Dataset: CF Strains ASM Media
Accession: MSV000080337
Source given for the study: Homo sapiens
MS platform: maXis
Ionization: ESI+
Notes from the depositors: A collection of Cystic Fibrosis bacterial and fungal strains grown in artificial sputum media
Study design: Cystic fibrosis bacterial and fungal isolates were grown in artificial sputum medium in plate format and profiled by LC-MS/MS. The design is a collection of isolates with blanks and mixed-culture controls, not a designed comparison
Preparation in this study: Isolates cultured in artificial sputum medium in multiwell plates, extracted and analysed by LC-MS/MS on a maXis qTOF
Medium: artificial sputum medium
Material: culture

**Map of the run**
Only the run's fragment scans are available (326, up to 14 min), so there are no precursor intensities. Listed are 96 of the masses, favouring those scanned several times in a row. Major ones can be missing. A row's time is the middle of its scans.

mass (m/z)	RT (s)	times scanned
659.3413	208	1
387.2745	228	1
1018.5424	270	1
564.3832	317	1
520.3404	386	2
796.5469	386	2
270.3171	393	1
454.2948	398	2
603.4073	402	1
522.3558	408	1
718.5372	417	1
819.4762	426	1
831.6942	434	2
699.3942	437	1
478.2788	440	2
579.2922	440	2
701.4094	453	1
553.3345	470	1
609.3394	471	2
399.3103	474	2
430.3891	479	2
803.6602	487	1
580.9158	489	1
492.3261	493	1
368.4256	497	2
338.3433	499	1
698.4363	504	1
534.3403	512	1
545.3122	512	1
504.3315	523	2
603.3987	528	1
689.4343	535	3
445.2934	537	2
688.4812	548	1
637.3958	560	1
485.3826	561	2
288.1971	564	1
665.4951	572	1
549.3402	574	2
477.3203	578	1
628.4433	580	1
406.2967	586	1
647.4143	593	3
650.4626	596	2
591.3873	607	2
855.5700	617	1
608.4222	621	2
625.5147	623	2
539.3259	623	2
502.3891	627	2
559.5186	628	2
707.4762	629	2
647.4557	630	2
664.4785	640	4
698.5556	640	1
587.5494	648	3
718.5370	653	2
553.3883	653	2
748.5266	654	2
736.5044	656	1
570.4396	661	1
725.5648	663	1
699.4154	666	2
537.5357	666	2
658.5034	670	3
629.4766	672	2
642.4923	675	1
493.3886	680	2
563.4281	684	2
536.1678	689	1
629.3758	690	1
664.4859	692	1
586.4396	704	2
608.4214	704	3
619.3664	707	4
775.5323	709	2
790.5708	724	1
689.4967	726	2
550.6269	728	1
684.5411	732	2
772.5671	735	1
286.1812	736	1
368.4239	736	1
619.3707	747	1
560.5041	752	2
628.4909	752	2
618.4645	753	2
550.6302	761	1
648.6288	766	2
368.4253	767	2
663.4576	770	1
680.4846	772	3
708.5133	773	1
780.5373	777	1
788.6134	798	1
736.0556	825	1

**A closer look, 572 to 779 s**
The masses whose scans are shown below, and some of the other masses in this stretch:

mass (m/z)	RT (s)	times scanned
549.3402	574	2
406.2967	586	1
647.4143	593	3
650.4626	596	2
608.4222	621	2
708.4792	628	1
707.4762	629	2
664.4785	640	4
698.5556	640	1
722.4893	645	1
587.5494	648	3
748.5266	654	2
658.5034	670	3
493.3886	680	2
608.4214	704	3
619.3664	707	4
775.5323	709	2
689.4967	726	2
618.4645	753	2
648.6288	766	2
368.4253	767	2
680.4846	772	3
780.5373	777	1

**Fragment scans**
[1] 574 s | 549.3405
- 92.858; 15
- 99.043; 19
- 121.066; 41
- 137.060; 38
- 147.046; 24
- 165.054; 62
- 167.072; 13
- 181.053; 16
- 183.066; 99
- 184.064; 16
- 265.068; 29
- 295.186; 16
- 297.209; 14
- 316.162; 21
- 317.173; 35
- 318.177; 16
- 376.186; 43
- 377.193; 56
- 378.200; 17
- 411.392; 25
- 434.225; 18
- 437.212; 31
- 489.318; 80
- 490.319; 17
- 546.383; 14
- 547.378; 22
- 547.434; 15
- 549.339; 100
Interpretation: Losses from the precursor: C2H4O2 to 489.318.

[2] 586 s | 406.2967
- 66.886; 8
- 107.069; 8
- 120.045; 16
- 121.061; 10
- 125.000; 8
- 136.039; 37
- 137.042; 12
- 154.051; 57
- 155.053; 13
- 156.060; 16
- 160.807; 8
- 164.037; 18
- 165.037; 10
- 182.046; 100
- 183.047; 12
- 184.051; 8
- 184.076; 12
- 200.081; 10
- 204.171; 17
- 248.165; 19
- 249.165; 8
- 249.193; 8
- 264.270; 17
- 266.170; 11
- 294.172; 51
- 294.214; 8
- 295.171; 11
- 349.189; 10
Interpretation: Ion formula probably C24H40NO4+.
Chance of each structure for C24H39NO4 [M+H]+: bis(2-ethylhexyl) 5-aminobenzene-1,3-dicarboxylate, CCCCC(CC)COC(=O)c1cc(N)cc(C(=O)OCC(CC)CCCC)c1 (0.04) | dioctyl 4-aminobenzene-1,2-dicarboxylate, CCCCCCCCOC(=O)c1ccc(N)cc1C(=O)OCCCCCCCC (0.04) | dioctyl 5-aminobenzene-1,3-dicarboxylate, CCCCCCCCOC(=O)c1cc(N)cc(C(=O)OCCCCCCCC)c1 (0.03) | none of these (0.89)
Assigned peaks: 107.069 C4H11O3+ | 120.045 C7H6NO+ | 136.039 C7H6NO2+ | 154.051 C7H8NO3+ | 182.046 C8H8NO4+ | 184.076 C12H10NO+ | 248.165 C15H22NO2+ | 264.270 C18H34N+ | 294.172 C16H24NO4+

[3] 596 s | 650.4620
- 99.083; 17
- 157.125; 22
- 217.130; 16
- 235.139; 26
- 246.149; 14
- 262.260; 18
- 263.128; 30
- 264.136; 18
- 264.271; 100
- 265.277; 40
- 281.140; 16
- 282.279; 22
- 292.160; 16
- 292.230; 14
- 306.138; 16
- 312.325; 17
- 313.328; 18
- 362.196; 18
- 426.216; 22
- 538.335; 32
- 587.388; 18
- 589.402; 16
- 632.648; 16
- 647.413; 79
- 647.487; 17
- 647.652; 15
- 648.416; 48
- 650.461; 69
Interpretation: Ion formula probably C37H64NO8+.

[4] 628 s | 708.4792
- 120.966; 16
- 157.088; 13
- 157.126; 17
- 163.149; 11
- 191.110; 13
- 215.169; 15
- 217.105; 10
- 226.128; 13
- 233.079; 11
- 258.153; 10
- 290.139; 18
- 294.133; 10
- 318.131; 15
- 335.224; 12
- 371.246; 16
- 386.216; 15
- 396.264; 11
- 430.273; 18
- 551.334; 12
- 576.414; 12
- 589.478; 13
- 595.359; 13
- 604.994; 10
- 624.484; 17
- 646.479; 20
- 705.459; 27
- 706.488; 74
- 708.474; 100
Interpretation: Fragments with one fitting formula: 163.149 C12H19+.

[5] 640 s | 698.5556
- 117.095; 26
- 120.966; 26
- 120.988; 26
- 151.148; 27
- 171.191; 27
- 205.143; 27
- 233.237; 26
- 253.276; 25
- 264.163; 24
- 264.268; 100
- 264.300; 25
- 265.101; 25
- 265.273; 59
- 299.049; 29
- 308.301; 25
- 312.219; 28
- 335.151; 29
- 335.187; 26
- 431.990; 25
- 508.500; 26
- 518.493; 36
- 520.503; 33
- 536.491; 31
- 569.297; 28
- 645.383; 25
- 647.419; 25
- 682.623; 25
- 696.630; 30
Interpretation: Lipid: HexCer 18:1;O2/16:1 (C40H75NO8, [M+H]+).
Assigned peaks: 151.148 C11H19+ | 205.143 C10H21O4+ | 264.268 C18H34N+ | 312.219 C17H30NO4+ | 335.151 C18H23O6+ | 335.187 C19H27O5+ | 518.493 C34H64NO2+

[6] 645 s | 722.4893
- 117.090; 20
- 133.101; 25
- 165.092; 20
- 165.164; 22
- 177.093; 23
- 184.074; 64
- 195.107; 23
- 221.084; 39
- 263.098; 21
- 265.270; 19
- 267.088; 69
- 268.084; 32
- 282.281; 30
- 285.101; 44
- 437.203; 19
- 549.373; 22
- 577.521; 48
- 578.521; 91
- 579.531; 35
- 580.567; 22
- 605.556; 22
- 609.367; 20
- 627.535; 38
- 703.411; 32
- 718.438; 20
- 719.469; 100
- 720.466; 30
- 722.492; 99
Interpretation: Fragments with one fitting formula: 165.164 C12H21+, 133.101 C10H13+.

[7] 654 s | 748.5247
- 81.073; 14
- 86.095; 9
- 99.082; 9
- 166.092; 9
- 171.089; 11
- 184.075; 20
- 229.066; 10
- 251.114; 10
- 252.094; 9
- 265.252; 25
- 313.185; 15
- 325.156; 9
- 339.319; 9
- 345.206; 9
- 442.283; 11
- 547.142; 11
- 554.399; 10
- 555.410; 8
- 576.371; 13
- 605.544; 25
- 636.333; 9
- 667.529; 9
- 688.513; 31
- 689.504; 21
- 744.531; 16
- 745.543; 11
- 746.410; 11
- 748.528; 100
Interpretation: Level 4: C43H75NO7P+.
Assigned peaks: 229.066 C17H9O+ | 265.252 C18H33O+ | 554.399 C31H57NO5P+ | 748.528 C43H75NO7P+ precursor

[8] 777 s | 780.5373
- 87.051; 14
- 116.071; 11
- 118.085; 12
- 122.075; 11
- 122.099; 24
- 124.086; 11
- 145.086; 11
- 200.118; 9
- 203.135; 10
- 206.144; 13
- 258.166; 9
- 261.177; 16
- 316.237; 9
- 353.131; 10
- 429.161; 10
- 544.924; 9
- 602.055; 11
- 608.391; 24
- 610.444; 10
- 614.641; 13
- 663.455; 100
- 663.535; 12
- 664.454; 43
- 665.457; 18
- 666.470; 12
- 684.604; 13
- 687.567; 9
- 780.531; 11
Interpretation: Fragments with one fitting formula: 116.071 C5H10NO2+.

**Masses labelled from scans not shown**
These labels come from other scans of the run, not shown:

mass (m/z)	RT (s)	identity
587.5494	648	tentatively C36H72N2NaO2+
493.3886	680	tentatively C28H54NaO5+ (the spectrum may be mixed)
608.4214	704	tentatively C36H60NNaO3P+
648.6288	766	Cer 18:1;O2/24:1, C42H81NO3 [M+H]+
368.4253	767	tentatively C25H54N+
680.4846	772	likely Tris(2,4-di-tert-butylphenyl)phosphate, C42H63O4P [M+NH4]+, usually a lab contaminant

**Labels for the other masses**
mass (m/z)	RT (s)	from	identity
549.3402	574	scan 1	unknown
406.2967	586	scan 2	tentatively C24H40NO4+
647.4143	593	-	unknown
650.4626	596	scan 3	tentatively C37H64NO8+
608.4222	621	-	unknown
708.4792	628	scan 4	unknown
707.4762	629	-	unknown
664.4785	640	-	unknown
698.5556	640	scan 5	HexCer 18:1;O2/16:1, C40H75NO8 [M+H]+
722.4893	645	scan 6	unknown
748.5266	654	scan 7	C43H75NO7P+
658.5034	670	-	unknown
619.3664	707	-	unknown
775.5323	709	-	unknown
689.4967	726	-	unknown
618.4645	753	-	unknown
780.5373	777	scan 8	unknown